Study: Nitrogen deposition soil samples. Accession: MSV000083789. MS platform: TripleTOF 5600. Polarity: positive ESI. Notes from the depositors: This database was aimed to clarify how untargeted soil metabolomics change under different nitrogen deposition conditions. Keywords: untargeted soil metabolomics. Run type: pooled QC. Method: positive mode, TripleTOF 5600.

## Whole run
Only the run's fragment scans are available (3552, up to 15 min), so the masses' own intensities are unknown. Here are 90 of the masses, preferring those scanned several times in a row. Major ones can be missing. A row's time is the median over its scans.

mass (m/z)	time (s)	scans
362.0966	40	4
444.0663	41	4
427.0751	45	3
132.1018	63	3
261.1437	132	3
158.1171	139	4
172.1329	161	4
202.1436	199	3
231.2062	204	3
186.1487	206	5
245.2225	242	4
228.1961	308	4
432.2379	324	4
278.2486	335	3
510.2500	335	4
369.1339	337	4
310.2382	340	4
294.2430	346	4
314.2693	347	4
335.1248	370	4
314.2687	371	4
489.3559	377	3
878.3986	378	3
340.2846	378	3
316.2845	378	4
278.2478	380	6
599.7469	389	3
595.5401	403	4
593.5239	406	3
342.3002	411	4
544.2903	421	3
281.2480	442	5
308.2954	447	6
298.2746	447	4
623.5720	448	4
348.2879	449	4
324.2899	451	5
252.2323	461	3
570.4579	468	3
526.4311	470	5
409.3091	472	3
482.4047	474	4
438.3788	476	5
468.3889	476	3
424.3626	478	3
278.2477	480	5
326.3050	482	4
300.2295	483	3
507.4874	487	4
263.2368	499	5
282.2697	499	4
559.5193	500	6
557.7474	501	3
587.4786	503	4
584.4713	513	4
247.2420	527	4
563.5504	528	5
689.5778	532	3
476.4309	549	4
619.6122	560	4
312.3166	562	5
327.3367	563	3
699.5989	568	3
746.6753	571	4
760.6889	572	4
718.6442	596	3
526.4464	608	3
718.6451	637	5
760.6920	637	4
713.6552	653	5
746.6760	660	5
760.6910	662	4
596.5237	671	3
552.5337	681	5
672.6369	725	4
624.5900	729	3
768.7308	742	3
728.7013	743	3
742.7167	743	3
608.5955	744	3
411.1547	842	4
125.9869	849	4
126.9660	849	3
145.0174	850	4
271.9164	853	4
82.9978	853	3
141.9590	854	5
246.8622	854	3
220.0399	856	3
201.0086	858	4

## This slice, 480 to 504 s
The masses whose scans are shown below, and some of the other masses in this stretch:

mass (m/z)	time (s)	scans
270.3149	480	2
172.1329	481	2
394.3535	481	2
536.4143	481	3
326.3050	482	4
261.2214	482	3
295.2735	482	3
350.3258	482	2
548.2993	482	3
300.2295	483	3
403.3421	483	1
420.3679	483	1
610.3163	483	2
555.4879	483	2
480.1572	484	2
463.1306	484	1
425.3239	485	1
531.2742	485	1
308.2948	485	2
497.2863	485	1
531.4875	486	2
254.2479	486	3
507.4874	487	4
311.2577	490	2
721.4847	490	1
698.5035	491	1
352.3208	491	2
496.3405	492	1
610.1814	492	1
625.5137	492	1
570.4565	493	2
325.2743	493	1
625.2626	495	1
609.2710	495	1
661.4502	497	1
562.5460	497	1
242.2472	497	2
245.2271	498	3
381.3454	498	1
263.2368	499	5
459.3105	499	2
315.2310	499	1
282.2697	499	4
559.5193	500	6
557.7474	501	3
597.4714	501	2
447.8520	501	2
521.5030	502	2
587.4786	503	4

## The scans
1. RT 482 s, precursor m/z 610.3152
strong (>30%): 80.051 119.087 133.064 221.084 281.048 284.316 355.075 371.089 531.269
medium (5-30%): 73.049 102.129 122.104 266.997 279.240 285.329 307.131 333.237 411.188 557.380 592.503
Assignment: Fragments with one fitting formula: 119.087 C9H11+, 102.129 C6H16N+, 80.051 C5H6N+. Formula: undetermined. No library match.

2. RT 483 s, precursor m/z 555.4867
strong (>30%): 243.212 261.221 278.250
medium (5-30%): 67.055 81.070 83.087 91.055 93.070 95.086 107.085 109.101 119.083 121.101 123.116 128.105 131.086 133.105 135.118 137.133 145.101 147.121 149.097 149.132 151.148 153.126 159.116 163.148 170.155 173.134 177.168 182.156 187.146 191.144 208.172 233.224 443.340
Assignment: Best ion formula, uncertain: C36H63N2O2+. Estimated probability 0.79.
Peak formulas, by exact mass:
  67.055 = C5H7+
  81.070 = C6H9+
  83.087 = C6H11+
  91.055 = C7H7+
  93.070 = C7H9+
  95.086 = C7H11+
  107.085 = C8H11+
  109.101 = C8H13+
  119.083 = C4H11N2O2+
  121.101 = C9H13+
  123.116 = C9H15+
  131.086 = C10H11+
  135.118 = C10H15+
  137.133 = C10H17+
  145.101 = C11H13+
  149.097 = C10H13O+
  149.132 = C11H17+
  151.148 = C11H19+
  153.126 = C10H17O+
  159.116 = C12H15+
  163.148 = C12H19+
  170.155 = C10H20NO+
  173.134 = C13H17+
  191.144 = C13H19O+
  233.224 = C12H29N2O2+
  243.212 = C18H27+
  261.221 = C18H29O+
  278.250 = C18H32NO+

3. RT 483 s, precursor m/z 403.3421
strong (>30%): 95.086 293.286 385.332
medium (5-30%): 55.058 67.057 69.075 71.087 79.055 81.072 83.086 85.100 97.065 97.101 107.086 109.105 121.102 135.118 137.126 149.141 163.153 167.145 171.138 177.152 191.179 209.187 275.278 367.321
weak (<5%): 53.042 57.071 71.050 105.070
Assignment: Tentatively the lipid MG 20:0;O (C23H46O5, [M+H]+). Estimated probability 0.54.
Peak formulas, by exact mass:
  57.071 = C4H9+
  71.050 = C4H7O+
  71.087 = C5H11+
  79.055 = C6H7+
  83.086 = C6H11+
  85.100 = C6H13+
  95.086 = C7H11+
  97.065 = C6H9O+
  97.101 = C7H13+
  105.070 = C8H9+
  107.086 = C8H11+
  121.102 = C9H13+
  135.118 = C10H15+
  171.138 = C10H19O2+
  191.179 = C14H23+
  293.286 = C20H37O+
  367.321 = C23H43O3+ (2 H2O lost)
  385.332 = C23H45O4+ (H2O lost)

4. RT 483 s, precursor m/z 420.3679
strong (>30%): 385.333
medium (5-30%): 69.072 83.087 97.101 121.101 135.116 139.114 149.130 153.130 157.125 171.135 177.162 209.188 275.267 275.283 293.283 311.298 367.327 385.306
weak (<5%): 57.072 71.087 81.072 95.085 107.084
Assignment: Comes out with scan 3, and the two masses fit one molecule, C23H46O5, as [M+H]+ there and [M+NH4]+ here. That would make the ion C23H50NO5+.
Peak formulas, by exact mass:
  83.087 = C6H11+
  95.085 = C7H11+
  97.101 = C7H13+
  107.084 = C8H11+
  121.101 = C9H13+
  135.116 = C10H15+
  293.283 = C20H37O+
  311.298 = C20H39O2+
  385.333 = C23H45O4+ (H2O + NH3 lost)

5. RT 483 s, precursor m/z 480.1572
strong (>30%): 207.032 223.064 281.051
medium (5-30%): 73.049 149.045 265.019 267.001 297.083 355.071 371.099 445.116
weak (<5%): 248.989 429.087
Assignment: Formula: undetermined. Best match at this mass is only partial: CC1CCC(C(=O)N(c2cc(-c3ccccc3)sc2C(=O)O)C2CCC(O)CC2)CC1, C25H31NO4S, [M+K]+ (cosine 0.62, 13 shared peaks).

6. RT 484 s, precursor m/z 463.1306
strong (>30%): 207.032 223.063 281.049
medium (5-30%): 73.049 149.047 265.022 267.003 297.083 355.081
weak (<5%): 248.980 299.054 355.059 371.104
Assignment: Likely siloxane background ion. Estimated probability 0.95.

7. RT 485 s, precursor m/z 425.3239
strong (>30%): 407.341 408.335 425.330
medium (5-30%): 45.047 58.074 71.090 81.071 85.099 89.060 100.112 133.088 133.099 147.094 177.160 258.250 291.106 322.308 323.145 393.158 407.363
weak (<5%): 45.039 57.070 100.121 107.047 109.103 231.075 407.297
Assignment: Elutes with scan 3, and the two masses fit one molecule, C23H46O5, as [M+H]+ there and [M+Na]+ here. Going by this scan only: Fragments with one fitting formula: 109.103 C8H13+, 100.112 C6H14N+, 89.060 C4H9O2+, 81.071 C6H9+, 57.070 C4H9+. Formula: undetermined. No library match.

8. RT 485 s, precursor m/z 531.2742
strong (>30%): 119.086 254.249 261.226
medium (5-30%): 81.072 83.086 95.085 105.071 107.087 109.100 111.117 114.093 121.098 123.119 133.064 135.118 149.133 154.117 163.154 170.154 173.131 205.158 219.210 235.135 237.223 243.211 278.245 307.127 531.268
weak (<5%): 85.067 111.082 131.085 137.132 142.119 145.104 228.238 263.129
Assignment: Best ion formula, uncertain: C33H39O6+. Another ion of the same compound would help confirm this. Estimated probability 0.79.
Peak formulas, by exact mass:
  83.086 = C6H11+
  95.085 = C7H11+
  105.071 = C8H9+
  107.087 = C8H11+
  109.100 = C8H13+
  111.082 = C7H11O+
  111.117 = C8H15+
  119.086 = C9H11+
  131.085 = C10H11+
  133.064 = C9H9O+
  135.118 = C10H15+
  137.132 = C10H17+
  149.133 = C11H17+
  173.131 = C13H17+
  205.158 = C14H21O+
  219.210 = C16H27+
  235.135 = C14H19O3+
  237.223 = C16H29O+
  243.211 = C18H27+
  263.129 = C15H19O4+

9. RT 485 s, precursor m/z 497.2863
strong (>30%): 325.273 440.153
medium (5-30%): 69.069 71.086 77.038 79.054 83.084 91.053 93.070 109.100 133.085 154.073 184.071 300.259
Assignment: Likely the lipid LPG 17:1 (C23H45O9P, [M+H]+). Estimated probability 0.72.
Peak formulas, by exact mass:
  69.069 = C5H9+
  71.086 = C5H11+
  77.038 = C6H5+
  79.054 = C6H7+
  83.084 = C6H11+
  93.070 = C7H9+
  109.100 = C8H13+
  133.085 = C6H13O3+
  325.273 = C20H37O3+

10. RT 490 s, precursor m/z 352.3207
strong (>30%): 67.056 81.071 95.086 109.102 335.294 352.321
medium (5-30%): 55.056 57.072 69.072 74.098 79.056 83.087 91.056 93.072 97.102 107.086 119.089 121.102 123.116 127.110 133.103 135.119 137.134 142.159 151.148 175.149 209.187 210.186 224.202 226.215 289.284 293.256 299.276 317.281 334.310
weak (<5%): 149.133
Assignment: The ion is C22H42NO2+. Estimated probability 1.00. Likely class: Fatty Acyls.
Peak formulas, by exact mass:
  81.071 = C6H9+
  91.056 = C7H7+
  95.086 = C7H11+
  97.102 = C7H13+
  107.086 = C8H11+
  109.102 = C8H13+
  121.102 = C9H13+
  123.116 = C9H15+
  133.103 = C10H13+
  137.134 = C10H17+
  149.133 = C11H17+
  151.148 = C11H19+
  175.149 = C13H19+
  210.186 = C13H24NO+
  224.202 = C14H26NO+
  226.215 = C14H28NO+
  299.276 = C22H35+ (2 H2O + NH3 lost)
  317.281 = C22H37O+ (H2O + NH3 lost)
  334.310 = C22H40NO+ (H2O lost)
  335.294 = C22H39O2+ (NH3 lost)
  352.321 = C22H42NO2+ (precursor)

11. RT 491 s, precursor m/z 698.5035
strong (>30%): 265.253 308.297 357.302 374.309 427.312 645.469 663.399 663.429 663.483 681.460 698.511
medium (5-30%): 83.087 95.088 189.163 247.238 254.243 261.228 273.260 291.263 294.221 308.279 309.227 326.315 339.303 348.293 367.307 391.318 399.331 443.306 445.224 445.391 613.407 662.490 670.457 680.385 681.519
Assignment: Fragments with one fitting formula: 83.087 C6H11+. Formula: undetermined. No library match.

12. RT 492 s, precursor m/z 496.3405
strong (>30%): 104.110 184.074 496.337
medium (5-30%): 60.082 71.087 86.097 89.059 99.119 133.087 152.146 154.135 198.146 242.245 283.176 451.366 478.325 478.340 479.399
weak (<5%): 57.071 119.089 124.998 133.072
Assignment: The ion is C24H51NO7P+. Estimated probability 0.99. Likely class: Glycerophospholipids.
Peak formulas, by exact mass:
  57.071 = C4H9+
  60.082 = C3H10N+
  71.087 = C5H11+
  86.097 = C5H12N+
  184.074 = C5H15NO4P+
  478.325 = C24H49NO6P+ (H2O lost)
  496.337 = C24H51NO7P+ (precursor)

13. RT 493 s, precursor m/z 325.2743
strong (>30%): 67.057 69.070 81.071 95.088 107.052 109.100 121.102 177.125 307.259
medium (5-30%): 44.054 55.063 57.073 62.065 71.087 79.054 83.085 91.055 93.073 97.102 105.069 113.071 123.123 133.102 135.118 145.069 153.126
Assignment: The ion is C20H37O3+. Estimated probability 0.99.
Peak formulas, by exact mass:
  69.070 = C5H9+
  79.054 = C6H7+
  81.071 = C6H9+
  83.085 = C6H11+
  91.055 = C7H7+
  97.102 = C7H13+
  105.069 = C8H9+
  109.100 = C8H13+
  121.102 = C9H13+
  133.102 = C10H13+
  135.118 = C10H15+
  153.126 = C10H17O+

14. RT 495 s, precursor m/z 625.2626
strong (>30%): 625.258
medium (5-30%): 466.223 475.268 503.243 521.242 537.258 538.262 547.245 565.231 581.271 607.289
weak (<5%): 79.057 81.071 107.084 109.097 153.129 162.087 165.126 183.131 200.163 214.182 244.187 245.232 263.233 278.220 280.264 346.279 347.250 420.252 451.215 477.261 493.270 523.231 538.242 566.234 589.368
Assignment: Losses from the precursor: CO2 to 581.271. Fragments with one fitting formula: 153.129 C10H17O+, 81.071 C6H9+. Formula: undetermined. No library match.

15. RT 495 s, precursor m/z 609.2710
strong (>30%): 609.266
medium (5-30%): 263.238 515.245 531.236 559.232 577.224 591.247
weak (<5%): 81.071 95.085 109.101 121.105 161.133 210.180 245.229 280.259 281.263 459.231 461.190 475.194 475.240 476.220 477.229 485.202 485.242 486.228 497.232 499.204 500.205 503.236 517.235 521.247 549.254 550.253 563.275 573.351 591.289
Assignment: Best ion formula, uncertain: C35H37N4O6+. Estimated probability 0.58. Likely class: Tetrapyrroles and derivatives.
Peak formulas, by exact mass:
  81.071 = C6H9+
  95.085 = C7H11+
  109.101 = C8H13+
  161.133 = C12H17+
  475.240 = C32H31N2O2+
  477.229 = C30H29N4O2+
  486.228 = C30H32NO5+
  499.204 = C33H27N2O3+
  500.205 = C30H30NO6+
  503.236 = C33H31N2O3+
  517.235 = C30H33N2O6+ (C5H4N2 lost)
  521.247 = C33H33N2O4+ (C2H4N2O2 lost)
  549.254 = C33H33N4O4+ (C2H4O2 lost)
  559.232 = C34H31N4O4+
  609.266 = C35H37N4O6+ (precursor)

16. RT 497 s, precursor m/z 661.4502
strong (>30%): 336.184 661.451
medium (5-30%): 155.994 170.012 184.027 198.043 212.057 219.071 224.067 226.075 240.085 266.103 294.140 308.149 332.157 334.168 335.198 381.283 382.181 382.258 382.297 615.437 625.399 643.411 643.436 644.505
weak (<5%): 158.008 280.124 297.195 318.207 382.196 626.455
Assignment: Formula: undetermined. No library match.

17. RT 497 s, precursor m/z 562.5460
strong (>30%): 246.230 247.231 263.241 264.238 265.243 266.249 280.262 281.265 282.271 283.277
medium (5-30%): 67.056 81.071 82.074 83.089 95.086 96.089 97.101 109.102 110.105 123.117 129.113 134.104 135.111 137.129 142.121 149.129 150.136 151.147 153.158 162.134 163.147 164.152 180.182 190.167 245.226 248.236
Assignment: Fragments with one fitting formula: 135.111 C5H15N2O2+, 123.117 C9H15+, 109.102 C8H13+, 97.101 C7H13+, 95.086 C7H11+, 81.071 C6H9+. Formula: undetermined. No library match.

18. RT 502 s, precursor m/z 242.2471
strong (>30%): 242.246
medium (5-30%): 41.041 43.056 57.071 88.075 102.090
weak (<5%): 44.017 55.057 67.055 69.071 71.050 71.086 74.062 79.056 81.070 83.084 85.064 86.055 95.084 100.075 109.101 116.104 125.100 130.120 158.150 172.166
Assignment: [M+H]+ of C15H31NO; a weak lead is Pentadecanamide, CCCCCCCCCCCCCCC(N)=O or something close to it. Estimated probability 0.52. Likely class: Fatty Acyls.
Peak formulas, by exact mass:
  57.071 = C4H9+
  67.055 = C5H7+
  69.071 = C5H9+
  71.050 = C4H7O+
  71.086 = C5H11+
  79.056 = C6H7+
  81.070 = C6H9+
  83.084 = C6H11+
  85.064 = C5H9O+
  88.075 = C4H10NO+
  100.075 = C5H10NO+
  102.090 = C5H12NO+
  109.101 = C8H13+
  242.246 = C15H32NO+ (precursor)
Ranked candidates for C15H31NO [M+H]+:
  29% Pentadecanamide, CCCCCCCCCCCCCCC(N)=O
  71% not listed

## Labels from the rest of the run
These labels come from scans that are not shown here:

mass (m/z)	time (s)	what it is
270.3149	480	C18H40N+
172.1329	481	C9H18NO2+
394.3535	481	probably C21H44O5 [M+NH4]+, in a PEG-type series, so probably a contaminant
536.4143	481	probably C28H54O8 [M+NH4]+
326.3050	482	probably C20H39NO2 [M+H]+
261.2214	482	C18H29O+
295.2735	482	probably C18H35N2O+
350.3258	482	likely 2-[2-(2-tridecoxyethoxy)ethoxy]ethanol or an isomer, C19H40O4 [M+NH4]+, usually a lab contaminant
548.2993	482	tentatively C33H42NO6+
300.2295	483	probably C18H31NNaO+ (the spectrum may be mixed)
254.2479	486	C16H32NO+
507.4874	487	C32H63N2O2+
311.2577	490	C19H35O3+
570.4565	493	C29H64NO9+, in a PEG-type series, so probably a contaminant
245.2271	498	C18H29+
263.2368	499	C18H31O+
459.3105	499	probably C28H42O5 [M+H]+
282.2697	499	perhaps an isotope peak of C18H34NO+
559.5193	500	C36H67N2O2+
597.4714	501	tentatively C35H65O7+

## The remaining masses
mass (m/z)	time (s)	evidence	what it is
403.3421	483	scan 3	tentatively MG 20:0;O, C23H46O5 [M+H]+
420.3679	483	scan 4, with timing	probably [M+NH4]+ of the molecule that gives 403.3421 (tentatively MG 20:0;O)
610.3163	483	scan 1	unknown
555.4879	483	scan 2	tentatively C36H63N2O2+
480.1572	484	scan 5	unknown
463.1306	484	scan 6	probably a siloxane background ion
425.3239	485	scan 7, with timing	probably [M+Na]+ of the molecule that gives 403.3421 (tentatively MG 20:0;O)
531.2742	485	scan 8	tentatively C33H39O6+
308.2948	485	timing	probably [M+H-H2O]+ of the molecule that gives 326.3050 (C20H39NO2)
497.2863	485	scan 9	likely LPG 17:1, C23H45O9P [M+H]+
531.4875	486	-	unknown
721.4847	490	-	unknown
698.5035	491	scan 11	unknown
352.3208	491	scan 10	C22H42NO2+
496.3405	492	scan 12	C24H51NO7P+
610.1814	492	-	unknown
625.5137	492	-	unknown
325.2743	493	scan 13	C20H37O3+
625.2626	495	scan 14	unknown
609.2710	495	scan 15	tentatively C35H37N4O6+
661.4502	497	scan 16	unknown
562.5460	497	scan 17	unknown
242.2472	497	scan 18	tentatively Pentadecanamide or an isomer, C15H31NO [M+H]+
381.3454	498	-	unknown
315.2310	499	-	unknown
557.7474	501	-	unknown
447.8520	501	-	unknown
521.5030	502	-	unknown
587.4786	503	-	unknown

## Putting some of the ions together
- At 482 s, 2 masses probably come from one molecule, C20H39NO2: 326.3050 [M+H]+ and 308.2948 [M+H-H2O]+.
- At 483 s, 3 masses probably come from one molecule, tentatively MG 20:0;O (C23H46O5): 403.3421 [M+H]+, 425.3239 [M+Na]+ and 420.3679 [M+NH4]+.